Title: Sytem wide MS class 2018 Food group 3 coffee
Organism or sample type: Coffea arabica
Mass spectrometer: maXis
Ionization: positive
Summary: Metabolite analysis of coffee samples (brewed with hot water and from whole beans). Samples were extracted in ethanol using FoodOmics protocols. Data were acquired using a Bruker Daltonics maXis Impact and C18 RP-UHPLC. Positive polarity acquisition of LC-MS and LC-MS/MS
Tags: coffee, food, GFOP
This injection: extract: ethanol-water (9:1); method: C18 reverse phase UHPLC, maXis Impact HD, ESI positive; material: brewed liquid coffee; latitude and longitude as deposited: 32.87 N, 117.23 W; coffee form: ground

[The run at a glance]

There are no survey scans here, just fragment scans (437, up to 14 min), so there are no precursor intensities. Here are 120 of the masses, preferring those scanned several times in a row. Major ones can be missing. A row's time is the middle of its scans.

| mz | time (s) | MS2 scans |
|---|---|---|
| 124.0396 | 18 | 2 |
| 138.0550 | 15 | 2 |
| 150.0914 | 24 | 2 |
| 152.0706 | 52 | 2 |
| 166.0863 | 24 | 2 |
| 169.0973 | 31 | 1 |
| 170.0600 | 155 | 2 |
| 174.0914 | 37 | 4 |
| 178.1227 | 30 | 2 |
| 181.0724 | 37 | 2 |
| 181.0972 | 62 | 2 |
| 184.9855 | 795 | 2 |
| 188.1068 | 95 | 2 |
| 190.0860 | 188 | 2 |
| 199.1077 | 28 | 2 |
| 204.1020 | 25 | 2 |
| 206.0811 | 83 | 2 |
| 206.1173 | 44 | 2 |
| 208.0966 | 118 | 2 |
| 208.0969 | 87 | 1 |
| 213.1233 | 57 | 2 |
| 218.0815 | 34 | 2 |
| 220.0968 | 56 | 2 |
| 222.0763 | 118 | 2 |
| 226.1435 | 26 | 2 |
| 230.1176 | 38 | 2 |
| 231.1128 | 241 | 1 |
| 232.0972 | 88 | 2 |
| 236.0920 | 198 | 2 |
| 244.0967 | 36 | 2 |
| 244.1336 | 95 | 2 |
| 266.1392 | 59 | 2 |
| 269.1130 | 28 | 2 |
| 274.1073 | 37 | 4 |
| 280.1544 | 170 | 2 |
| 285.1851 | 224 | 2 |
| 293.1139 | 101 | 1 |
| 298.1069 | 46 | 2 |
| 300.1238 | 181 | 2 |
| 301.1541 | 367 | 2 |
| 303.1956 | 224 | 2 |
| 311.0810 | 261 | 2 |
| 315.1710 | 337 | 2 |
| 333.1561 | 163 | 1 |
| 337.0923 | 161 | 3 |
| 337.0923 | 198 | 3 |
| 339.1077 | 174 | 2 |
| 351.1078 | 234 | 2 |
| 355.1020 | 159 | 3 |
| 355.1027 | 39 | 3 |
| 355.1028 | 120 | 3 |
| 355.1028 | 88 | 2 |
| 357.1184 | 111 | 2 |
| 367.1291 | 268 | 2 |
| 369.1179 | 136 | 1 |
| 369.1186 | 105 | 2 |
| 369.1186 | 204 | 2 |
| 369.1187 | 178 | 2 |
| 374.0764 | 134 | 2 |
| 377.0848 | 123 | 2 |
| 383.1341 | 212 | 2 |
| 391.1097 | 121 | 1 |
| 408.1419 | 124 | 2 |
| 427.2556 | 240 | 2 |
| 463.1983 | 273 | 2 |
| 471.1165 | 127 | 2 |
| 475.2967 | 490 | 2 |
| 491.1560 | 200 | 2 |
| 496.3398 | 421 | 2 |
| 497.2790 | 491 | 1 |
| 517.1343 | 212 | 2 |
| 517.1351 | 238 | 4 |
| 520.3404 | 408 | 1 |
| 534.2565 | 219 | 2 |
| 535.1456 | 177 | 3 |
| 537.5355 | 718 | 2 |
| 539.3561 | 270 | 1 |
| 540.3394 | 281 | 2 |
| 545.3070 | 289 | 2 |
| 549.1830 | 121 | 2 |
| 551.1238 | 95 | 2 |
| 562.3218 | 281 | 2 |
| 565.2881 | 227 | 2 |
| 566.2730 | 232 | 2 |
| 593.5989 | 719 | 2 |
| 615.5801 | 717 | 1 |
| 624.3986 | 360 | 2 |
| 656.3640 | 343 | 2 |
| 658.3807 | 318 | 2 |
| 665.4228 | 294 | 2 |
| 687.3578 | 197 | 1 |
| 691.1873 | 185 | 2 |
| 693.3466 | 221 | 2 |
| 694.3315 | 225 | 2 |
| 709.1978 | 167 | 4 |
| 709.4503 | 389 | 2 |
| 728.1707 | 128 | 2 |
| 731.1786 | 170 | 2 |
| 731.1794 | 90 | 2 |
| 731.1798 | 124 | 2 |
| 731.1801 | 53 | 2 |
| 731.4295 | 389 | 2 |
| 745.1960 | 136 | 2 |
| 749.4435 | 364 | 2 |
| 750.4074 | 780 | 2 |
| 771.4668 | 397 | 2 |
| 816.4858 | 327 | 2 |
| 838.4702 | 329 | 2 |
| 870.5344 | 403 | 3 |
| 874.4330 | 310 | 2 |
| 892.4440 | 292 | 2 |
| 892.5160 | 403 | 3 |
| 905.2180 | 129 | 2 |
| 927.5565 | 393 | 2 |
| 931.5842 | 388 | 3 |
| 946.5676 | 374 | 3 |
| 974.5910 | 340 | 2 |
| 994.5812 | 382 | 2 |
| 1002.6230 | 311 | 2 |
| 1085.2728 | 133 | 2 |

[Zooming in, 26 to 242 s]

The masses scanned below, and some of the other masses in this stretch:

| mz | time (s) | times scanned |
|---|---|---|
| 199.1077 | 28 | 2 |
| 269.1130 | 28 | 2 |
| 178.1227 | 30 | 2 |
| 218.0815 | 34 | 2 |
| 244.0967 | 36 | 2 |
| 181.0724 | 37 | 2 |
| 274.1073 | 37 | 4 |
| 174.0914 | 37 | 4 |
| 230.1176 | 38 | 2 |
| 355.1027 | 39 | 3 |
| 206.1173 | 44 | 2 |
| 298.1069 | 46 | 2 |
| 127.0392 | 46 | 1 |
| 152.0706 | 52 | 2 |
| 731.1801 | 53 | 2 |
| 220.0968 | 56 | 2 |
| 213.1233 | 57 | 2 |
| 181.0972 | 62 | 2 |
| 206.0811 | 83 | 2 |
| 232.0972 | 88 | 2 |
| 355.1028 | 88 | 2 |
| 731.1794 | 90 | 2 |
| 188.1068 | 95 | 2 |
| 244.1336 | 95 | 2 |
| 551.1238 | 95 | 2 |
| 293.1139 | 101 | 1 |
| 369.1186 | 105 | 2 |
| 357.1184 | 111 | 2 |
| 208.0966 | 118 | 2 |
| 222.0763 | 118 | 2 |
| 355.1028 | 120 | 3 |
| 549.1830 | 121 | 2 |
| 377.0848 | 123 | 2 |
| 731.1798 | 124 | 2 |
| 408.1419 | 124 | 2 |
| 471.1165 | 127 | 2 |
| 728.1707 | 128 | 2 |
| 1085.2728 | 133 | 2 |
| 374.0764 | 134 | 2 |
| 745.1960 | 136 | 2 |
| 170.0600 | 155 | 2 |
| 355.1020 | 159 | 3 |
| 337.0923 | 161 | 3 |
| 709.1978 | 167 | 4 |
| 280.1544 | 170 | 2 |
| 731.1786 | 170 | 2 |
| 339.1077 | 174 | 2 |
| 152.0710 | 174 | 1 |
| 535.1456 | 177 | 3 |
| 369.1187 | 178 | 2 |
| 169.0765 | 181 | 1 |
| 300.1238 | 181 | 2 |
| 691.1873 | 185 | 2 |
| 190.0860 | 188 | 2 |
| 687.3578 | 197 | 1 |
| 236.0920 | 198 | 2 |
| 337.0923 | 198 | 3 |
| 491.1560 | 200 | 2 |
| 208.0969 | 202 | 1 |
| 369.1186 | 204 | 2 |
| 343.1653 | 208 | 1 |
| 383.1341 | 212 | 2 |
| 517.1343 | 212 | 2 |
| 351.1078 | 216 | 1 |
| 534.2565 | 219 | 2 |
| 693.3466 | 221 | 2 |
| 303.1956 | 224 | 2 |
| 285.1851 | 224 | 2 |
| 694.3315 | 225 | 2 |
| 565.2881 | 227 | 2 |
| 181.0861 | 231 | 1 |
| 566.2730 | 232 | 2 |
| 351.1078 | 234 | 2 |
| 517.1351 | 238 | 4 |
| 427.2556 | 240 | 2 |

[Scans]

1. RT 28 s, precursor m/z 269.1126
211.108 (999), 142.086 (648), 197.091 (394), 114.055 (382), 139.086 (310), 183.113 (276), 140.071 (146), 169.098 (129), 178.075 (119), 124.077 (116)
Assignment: Ion formula probably C12H17N2O5+. Confidence 0.69.
Peak assignments: 114.055 C5H8NO2+; 140.071 C7H10NO2+; 142.086 C7H12NO2+; 169.098 C8H13N2O2+; 178.075 C9H10N2O2+•; 183.113 C9H15N2O2+ loss of C3H2O3; 211.108 C10H15N2O3+ loss of C2H2O2

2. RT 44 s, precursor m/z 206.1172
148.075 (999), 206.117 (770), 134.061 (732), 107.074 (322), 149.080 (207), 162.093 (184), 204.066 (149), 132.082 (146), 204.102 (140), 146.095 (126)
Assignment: Losses from the precursor: C2H4O2 to 146.095.

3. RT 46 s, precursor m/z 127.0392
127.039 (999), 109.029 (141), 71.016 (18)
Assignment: Composition C6H7O3+; not identified further. This scan alone may not settle the call. Confidence 0.98.
Peak assignments: 109.029 C6H5O2+ loss of H2O; 127.039 precursor

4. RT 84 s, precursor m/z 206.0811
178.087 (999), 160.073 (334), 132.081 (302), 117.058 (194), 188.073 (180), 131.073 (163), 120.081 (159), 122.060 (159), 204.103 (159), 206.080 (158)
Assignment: Losses from the precursor: CO to 178.087, C2H2O3 to 132.081, C3H2O3 to 120.081. By mass alone: 132.081 C9H10N+, 122.060 C7H8NO+, 120.081 C8H10N+. Commonly read as 120.081 (phenylalanine immonium), though other structures fit.

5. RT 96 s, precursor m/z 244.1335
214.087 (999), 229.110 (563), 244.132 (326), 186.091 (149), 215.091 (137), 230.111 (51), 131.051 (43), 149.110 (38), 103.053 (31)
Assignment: C15H18NO2+; most likely C15H17NO2 as [M+H]+. No structure assigned. Confidence 0.90.
Candidates for C15H17NO2 [M+H]+, with the chance of each: 5,8-dimethoxy-1,2,3,4-tetrahydroacridine, COc1ccc(OC)c2nc3c(cc12)CCCC3 13%; something else 87%
Peak assignments: 186.091 C12H12NO+ loss of C3H6O; 214.087 C13H12NO2+ loss of C2H6; 229.110 C14H15NO2+•; 244.132 precursor

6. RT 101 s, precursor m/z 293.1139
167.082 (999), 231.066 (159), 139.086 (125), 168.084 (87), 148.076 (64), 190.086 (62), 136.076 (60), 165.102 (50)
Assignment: By mass alone: 167.082 C8H11N2O2+. Tentative formulas, best first: C14H17N2O5+, score 0.25.

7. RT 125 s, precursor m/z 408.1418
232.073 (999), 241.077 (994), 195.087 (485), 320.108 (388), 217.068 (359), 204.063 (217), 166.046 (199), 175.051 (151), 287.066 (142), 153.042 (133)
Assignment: Not annotated.

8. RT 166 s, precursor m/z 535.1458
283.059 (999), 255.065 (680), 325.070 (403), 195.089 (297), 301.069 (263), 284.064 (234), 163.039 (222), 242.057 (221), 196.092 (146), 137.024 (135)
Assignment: Ion formula probably C25H27O13+. This scan alone may not settle the call.

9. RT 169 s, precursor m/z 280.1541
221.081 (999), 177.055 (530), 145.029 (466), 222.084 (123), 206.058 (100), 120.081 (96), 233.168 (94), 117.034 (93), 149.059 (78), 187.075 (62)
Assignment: [M]+ of C15H22NO4, probably Feruloylcholine, COc1cc(C=CC(=O)OCC[N+](C)(C)C)ccc1O. Confidence 0.76. Class: Cinnamic acids and derivatives.
Candidates for C15H22NO4 [M]+, with the chance of each: Feruloylcholine, COc1cc(C=CC(=O)OCC[N+](C)(C)C)ccc1O 76%; COc1ccc(C=CC(=O)OCC[N+](C)(C)C)cc1O 5%; something else 19%
Peak assignments: 117.034 C8H5O+; 120.081 C8H10N+; 145.029 C9H5O2+; 149.059 C9H9O2+ (*C=Cc1ccc(O)c(OC)c1); 177.055 C10H9O3+ feruloyl acylium; 187.075 C12H11O2+; 206.058 C11H10O4+•; 221.081 C12H13O4+ (*CCOC(=O)C=Cc1ccc(O)c(OC)c1)

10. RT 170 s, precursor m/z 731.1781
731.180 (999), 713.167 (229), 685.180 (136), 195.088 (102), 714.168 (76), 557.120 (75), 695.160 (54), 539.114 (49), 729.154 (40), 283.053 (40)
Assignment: Ion formula probably C32H36NaO18+. Another ion of the same compound would help confirm this.

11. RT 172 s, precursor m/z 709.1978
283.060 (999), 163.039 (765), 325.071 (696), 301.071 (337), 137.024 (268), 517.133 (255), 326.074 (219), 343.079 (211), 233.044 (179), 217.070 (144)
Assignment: C32H37O18+; most likely C32H36O18 as [M+H]+. No structure assigned. Confidence 0.84.
Peak assignments: 137.024 C7H5O3+; 163.039 C9H7O3+; 217.070 C9H13O6+; 233.044 C12H9O5+; 283.060 C16H11O5+; 301.071 C16H13O6+; 325.071 C18H13O6+

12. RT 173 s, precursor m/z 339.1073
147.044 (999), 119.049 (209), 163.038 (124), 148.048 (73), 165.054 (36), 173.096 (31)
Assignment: [M+H]+ of C16H18O8; a weak lead is 4-P-Coumaroylquinic acid, O=C(C=Cc1ccc(O)cc1)OC1C(O)CC(O)(C(=O)O)CC1O or something close to it. Confidence 0.57.
Peak assignments: 119.049 C8H7O+; 147.044 C9H7O2+; 163.038 C9H7O3+

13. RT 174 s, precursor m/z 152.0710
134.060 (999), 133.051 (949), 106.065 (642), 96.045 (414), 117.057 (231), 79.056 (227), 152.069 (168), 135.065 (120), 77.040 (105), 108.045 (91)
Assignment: Losses from the precursor: H2O to 134.060, CH2O2 to 106.065. By mass alone: 106.065 C7H8N+.

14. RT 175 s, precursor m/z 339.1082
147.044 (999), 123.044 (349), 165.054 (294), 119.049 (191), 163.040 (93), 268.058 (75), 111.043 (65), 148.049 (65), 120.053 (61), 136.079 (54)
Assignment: [M+H]+ of C16H18O8; a weak lead is 4-P-Coumaroylquinic acid, O=C(C=Cc1ccc(O)cc1)OC1C(O)CC(O)(C(=O)O)CC1O or something close to it. Confidence 0.53.
Peak assignments: 111.043 C6H7O2+; 119.049 C8H7O+; 123.044 C7H7O2+; 147.044 C9H7O2+; 163.040 C9H7O3+; 165.054 C9H9O3+

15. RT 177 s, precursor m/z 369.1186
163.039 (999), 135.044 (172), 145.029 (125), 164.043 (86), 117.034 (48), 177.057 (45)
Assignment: C17H21O9+; most likely C17H20O9 as [M+H]+. No structure assigned. Confidence 0.98. Class: Cinnamic acids and derivatives.
Peak assignments: 117.034 C8H5O+; 135.044 C8H7O2+; 145.029 C9H5O2+; 163.039 C9H7O3+

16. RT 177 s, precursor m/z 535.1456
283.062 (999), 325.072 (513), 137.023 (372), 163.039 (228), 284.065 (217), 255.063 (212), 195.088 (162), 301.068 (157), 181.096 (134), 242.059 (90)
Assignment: Composition C25H27O13+; not identified further. This scan alone may not settle the call.

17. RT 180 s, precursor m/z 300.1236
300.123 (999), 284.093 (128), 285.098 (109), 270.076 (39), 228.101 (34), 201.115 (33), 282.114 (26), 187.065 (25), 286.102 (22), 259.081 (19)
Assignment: C17H18NO4+; most likely C17H17NO4 as [M+H]+. No structure assigned.

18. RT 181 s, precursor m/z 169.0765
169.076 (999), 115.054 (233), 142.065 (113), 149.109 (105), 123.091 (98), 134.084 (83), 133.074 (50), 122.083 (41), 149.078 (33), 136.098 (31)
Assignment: Ion formula probably C11H9N2+. This scan alone may not settle the call.

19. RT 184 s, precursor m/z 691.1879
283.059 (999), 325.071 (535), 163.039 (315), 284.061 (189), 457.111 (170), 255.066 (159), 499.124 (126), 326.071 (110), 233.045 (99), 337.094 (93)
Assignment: Ion formula probably C32H35O17+.

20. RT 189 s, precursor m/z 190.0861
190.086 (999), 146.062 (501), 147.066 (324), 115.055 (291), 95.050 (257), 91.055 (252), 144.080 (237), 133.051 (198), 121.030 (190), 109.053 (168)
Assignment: Composition C11H12NO2+; not identified further.

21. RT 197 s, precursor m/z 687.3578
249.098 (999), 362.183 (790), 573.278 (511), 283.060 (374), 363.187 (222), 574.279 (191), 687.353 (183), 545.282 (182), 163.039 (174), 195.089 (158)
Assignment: C31H47N10O8+; most likely C31H46N10O8 as [M+H]+. No structure assigned. Confidence 0.78. Class: Polypeptides.
Peak assignments: 163.039 C9H7O3+; 195.089 C10H13NO3+•; 283.060 C16H11O5+; 362.183 C17H24N5O4+; 573.278 C26H37N8O7+; 687.353 precursor

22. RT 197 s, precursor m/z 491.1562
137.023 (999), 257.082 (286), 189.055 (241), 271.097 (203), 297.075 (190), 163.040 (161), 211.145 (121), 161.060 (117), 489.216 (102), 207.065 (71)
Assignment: Ion formula probably C24H27O11+. Confidence 0.75.
Peak assignments: 137.023 C7H5O3+; 161.060 C10H9O2+; 189.055 C11H9O3+; 207.065 C11H11O4+; 257.082 C15H13O4+; 271.097 C16H15O4+

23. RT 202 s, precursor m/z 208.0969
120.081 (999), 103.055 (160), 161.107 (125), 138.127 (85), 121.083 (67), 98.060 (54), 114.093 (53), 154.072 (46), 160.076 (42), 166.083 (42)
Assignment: [M+H]+ of C11H13NO3, probably N-acetylphenylalanine, CC(=O)NC(Cc1ccccc1)C(=O)O. Confidence 0.73. Class: Carboxylic acids and derivatives.
Candidates for C11H13NO3 [M+H]+, with the chance of each: N-acetylphenylalanine, CC(=O)NC(Cc1ccccc1)C(=O)O 73%; something else 27%
Peak assignments: 98.060 C5H8NO+; 103.055 C8H7+; 120.081 C8H10N+ phenylalanine immonium; 160.076 C10H10NO+ loss of CH4O2

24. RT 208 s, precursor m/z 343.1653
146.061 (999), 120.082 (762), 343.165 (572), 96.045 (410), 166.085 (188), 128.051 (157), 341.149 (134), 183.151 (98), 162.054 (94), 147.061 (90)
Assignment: Ion formula probably C19H23N2O4+. Confidence 0.53.
Peak assignments: 96.045 C5H6NO+; 120.082 C8H10N+; 146.061 C9H8NO+; 343.165 precursor

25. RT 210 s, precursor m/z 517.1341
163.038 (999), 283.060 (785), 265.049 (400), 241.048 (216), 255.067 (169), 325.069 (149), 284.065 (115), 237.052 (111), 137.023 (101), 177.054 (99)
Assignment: Ion formula probably C25H25O12+. This scan alone may not settle the call.

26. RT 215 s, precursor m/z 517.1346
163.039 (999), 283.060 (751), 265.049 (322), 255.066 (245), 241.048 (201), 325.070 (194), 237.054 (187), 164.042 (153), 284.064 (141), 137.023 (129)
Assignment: C25H25O12+; most likely C25H24O12 as [M+H]+. No structure assigned. Confidence 0.82.
Candidates for C25H24O12 [M+H]+, with the chance of each: O=C(C=Cc1ccc2c(c1)OC(=O)CC(c1ccc(O)c(O)c1)O2)OC1CC(O)(C(=O)O)CC(O)C1O (in silico) 8%; Cynarin, O=C(C=Cc1ccc(O)c(O)c1)OC1CC(OC(=O)C=Cc2ccc(O)c(O)c2)(C(=O)O)CC(O)C1O 7%; 3,4-di-O-caffeoylquinic acid, O=C(C=Cc1ccc(O)c(O)c1)OC1CC(O)(C(=O)O)CC(O)C1OC(=O)C=Cc1ccc(O)c(O)c1 6%; Isochlorogenic acid A, O=C(C=Cc1ccc(O)c(O)c1)OC1CC(O)(C(=O)O)CC(OC(=O)C=Cc2ccc(O)c(O)c2)C1O 5%; something else 74%
Peak assignments: 137.023 C7H5O3+; 163.039 C9H7O3+; 255.066 C15H11O4+; 265.049 C16H9O4+; 283.060 C16H11O5+

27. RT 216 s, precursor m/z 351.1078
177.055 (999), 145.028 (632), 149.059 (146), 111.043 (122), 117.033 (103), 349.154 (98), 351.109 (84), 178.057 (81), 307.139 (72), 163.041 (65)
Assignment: Ion formula probably C17H19O8+. Another ion of the same compound would help confirm this. Confidence 0.75.
Peak assignments: 111.043 C6H7O2+; 145.028 C9H5O2+; 177.055 C10H9O3+; 351.109 precursor

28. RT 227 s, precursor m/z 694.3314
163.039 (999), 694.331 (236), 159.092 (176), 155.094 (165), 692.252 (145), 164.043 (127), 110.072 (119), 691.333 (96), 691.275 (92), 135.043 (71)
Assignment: C33H44N9O8+; most likely C33H43N9O8 as [M+H]+. No structure assigned. Confidence 0.91. Class: Polypeptides. This scan alone may not settle the call.
Candidates for C33H43N9O8 [M+H]+, with the chance of each: CCC(C)C(NC(=O)C(CCC(N)=O)NC(=O)C1CCC(=O)N1)C(=O)NC(Cc1c[nH]c2ccccc12)C(=O)NC(Cc1cnc[nH]1)C(=O)O (in silico) 10%; CC(C)CC(NC(=O)C(CCC(N)=O)NC(=O)C1CCC(=O)N1)C(=O)NC(Cc1c[nH]c2ccccc12)C(=O)NC(Cc1cnc[nH]1)C(=O)O (in silico) 4%; something else 86%
Peak assignments: 110.072 C5H8N3+; 155.094 C6H11N4O+; 159.092 C10H11N2+; 163.039 C9H7O3+; 694.331 precursor

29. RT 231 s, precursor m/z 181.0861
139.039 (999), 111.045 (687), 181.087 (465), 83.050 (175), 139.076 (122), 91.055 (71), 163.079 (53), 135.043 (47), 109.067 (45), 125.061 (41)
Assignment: Ion formula probably C10H13O3+. The call may need more than this one scan. Confidence 0.75.
Peak assignments: 83.050 C5H7O+ loss of C5H6O2; 91.055 C7H7+ loss of C3H6O3; 111.045 C6H7O2+ loss of C4H6O; 125.061 C7H9O2+ loss of C3H4O; 139.039 C7H7O3+ loss of C3H6; 139.076 C8H11O2+ loss of C2H2O; 181.087 precursor

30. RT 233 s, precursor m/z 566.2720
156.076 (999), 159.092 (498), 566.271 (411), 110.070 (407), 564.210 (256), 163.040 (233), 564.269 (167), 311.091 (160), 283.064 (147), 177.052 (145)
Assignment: C28H36N7O6+; most likely C28H35N7O6 as [M+H]+. No structure assigned. Confidence 0.93. Class: Polypeptides. This scan alone may not settle the call.
Candidates for C28H35N7O6 [M+H]+, with the chance of each: CCC(C)C(NC(=O)C1CCC(=O)N1)C(=O)NC(Cc1c[nH]c2ccccc12)C(=O)NC(Cc1cnc[nH]1)C(=O)O (in silico) 15%; CC(C)CC(NC(=O)C1CCC(=O)N1)C(=O)NC(Cc1c[nH]c2ccccc12)C(=O)NC(Cc1cnc[nH]1)C(=O)O (in silico) 5%; something else 80%
Peak assignments: 156.076 C6H10N3O2+; 159.092 C10H11N2+; 163.040 C9H7O3+; 311.091 C18H15O5+; 566.271 precursor

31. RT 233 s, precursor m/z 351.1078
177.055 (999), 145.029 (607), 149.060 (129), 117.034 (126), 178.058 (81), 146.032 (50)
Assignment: Composition C17H19O8+; not identified further. Confidence 1.00. Class: Cinnamic acids and derivatives.
Peak assignments: 117.034 C8H5O+; 145.029 C9H5O2+; 149.060 C9H9O2+; 177.055 C10H9O3+

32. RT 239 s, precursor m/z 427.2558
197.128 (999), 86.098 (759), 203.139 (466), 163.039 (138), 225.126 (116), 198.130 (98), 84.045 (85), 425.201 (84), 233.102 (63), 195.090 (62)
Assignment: C20H35N4O6+; most likely C20H34N4O6 as [M+H]+. No structure assigned. Confidence 0.79.
Candidates for C20H34N4O6 [M+H]+, with the chance of each: CC(C)CC(NC(=O)C(CC(C)C)NC(=O)C1CCC(=O)N1)C(=O)NC(C)C(=O)O (in silico) 7%; CCC(C)C(NC(=O)C1CCC(=O)N1)C(=O)NC(C(=O)NC(C)C(=O)O)C(C)CC (in silico) 5%; CCC(C)C(NC(=O)C1CCC(=O)N1)C(=O)NC(CC(C)C)C(=O)NC(C)C(=O)O (in silico) 3%; something else 85%
Peak assignments: 84.045 C4H6NO+; 163.039 C9H7O3+; 197.128 C10H17N2O2+; 203.139 C9H19N2O3+; 225.126 C14H15N3+•; 233.102 C10H17O6+

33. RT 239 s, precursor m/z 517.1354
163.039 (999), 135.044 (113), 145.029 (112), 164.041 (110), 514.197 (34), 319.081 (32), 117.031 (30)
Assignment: C25H25O12+; most likely C25H24O12 as [M+H]+. No structure assigned. This scan alone may not settle the call. Confidence 0.76.
Candidates for C25H24O12 [M+H]+, with the chance of each: O=C(C=Cc1ccc(O)c(O)c1)OC1CC(O)(C(=O)O)CC(O)C1OC(=O)C=Cc1cc(O)cc(O)c1 13%; Isochlorogenic acid A, O=C(C=Cc1ccc(O)c(O)c1)OC1CC(O)(C(=O)O)CC(OC(=O)C=Cc2ccc(O)c(O)c2)C1O 10%; O=C(C=Cc1ccc(O)c(O)c1)OC1CCC(OC(=O)C=Cc2ccc(O)c(O)c2)(C(=O)O)C(O)C1O 4%; 3,4-di-O-caffeoylquinic acid, O=C(C=Cc1ccc(O)c(O)c1)OC1CC(O)(C(=O)O)CC(O)C1OC(=O)C=Cc1ccc(O)c(O)c1 4%; Cynarin, O=C(C=Cc1ccc(O)c(O)c1)OC1CC(OC(=O)C=Cc2ccc(O)c(O)c2)(C(=O)O)CC(O)C1O 4%; something else 65%
Peak assignments: 135.044 C8H7O2+; 145.029 C9H5O2+; 163.039 C9H7O3+

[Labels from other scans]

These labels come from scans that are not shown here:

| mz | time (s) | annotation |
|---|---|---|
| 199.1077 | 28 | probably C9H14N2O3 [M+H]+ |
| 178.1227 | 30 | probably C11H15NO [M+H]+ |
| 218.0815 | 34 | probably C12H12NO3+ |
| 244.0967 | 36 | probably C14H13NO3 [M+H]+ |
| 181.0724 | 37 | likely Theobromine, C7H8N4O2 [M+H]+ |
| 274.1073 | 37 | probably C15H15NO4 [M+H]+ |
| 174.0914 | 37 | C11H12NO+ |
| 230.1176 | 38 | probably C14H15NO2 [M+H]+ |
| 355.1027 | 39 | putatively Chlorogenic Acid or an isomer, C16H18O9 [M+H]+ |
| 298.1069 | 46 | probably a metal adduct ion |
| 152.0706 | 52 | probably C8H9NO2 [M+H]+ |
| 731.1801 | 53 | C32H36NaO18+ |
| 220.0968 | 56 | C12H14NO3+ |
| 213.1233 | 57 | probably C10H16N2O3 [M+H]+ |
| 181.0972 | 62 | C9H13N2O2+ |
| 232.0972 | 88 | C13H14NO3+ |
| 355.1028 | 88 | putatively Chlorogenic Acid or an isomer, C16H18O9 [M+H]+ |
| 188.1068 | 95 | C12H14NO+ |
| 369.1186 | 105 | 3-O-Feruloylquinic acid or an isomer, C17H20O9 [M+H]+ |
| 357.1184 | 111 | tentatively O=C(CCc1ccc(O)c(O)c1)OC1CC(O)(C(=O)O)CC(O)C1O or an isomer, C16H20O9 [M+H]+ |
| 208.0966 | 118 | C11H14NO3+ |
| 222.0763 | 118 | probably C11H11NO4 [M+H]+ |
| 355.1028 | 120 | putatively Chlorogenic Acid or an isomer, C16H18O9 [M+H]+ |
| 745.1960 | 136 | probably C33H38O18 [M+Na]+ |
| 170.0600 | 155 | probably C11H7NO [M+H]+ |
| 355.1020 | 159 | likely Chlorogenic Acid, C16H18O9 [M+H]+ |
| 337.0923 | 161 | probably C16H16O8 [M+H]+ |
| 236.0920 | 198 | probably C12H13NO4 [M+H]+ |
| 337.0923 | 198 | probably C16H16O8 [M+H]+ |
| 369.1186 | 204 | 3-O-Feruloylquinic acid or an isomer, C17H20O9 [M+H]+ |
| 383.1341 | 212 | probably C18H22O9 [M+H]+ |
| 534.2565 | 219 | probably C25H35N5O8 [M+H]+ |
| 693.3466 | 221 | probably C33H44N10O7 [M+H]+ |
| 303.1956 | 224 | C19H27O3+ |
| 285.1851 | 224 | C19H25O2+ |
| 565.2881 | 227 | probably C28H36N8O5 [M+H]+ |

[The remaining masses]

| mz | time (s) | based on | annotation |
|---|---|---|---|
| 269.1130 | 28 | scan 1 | tentatively C12H17N2O5+ |
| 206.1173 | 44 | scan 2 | not assigned |
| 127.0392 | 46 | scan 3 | probably C6H7O3+ |
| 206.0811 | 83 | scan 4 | not assigned |
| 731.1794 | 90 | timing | probably [2M+Na]+ of the molecule that gives 355.1028 (putatively Chlorogenic Acid or an isomer) |
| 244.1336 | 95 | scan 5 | probably C15H17NO2 [M+H]+ |
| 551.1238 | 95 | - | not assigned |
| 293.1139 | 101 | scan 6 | not assigned |
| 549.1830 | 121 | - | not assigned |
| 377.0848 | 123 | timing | probably [M+Na]+ of the molecule that gives 355.1028 (putatively Chlorogenic Acid or an isomer) |
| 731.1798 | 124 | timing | probably [2M+Na]+ of the molecule that gives 355.1028 (putatively Chlorogenic Acid or an isomer) |
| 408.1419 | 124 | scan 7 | not assigned |
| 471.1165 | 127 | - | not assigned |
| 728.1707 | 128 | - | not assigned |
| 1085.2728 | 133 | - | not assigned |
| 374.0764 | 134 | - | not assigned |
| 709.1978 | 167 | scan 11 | probably C32H36O18 [M+H]+ |
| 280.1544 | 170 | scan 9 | likely Feruloylcholine, C15H22NO4 [M]+ |
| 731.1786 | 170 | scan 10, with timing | probably [M+Na]+ of the molecule that gives 709.1978 (C32H36O18) |
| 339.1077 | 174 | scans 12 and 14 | tentatively 4-P-Coumaroylquinic acid or an isomer, C16H18O8 [M+H]+ |
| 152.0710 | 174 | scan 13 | not assigned |
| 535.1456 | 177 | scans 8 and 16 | tentatively C25H27O13+ |
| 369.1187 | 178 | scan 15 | probably C17H20O9 [M+H]+ |
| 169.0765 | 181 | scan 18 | tentatively C11H9N2+ |
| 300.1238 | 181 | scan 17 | probably C17H17NO4 [M+H]+ |
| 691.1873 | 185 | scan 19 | tentatively C32H35O17+ |
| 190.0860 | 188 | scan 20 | probably C11H12NO2+ |
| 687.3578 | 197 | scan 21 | probably C31H46N10O8 [M+H]+ |
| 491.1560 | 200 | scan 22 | tentatively C24H27O11+ |
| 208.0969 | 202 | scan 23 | likely N-acetylphenylalanine, C11H13NO3 [M+H]+ |
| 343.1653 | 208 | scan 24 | tentatively C19H23N2O4+ |
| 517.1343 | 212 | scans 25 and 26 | probably C25H24O12 [M+H]+ |
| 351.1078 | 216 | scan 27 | tentatively C17H19O8+ |
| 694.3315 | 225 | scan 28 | probably C33H43N9O8 [M+H]+ |
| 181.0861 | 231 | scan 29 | tentatively C10H13O3+ |
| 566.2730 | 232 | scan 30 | probably C28H35N7O6 [M+H]+ |
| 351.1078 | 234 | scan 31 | C17H19O8+ |
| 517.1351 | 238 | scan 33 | probably C25H24O12 [M+H]+ |
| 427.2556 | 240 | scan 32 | probably C20H34N4O6 [M+H]+ |

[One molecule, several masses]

- At 88 s, 2 masses probably come from one molecule, putatively Chlorogenic Acid or an isomer (C16H18O9): 355.1028 [M+H]+ and 731.1794 [2M+Na]+.
- At 120 s, 3 masses probably come from one molecule, putatively Chlorogenic Acid or an isomer (C16H18O9): 355.1028 [M+H]+, 377.0848 [M+Na]+ and 731.1798 [2M+Na]+.
- At 167 s, 2 masses probably come from one molecule, C32H36O18: 709.1978 [M+H]+ and 731.1786 [M+Na]+.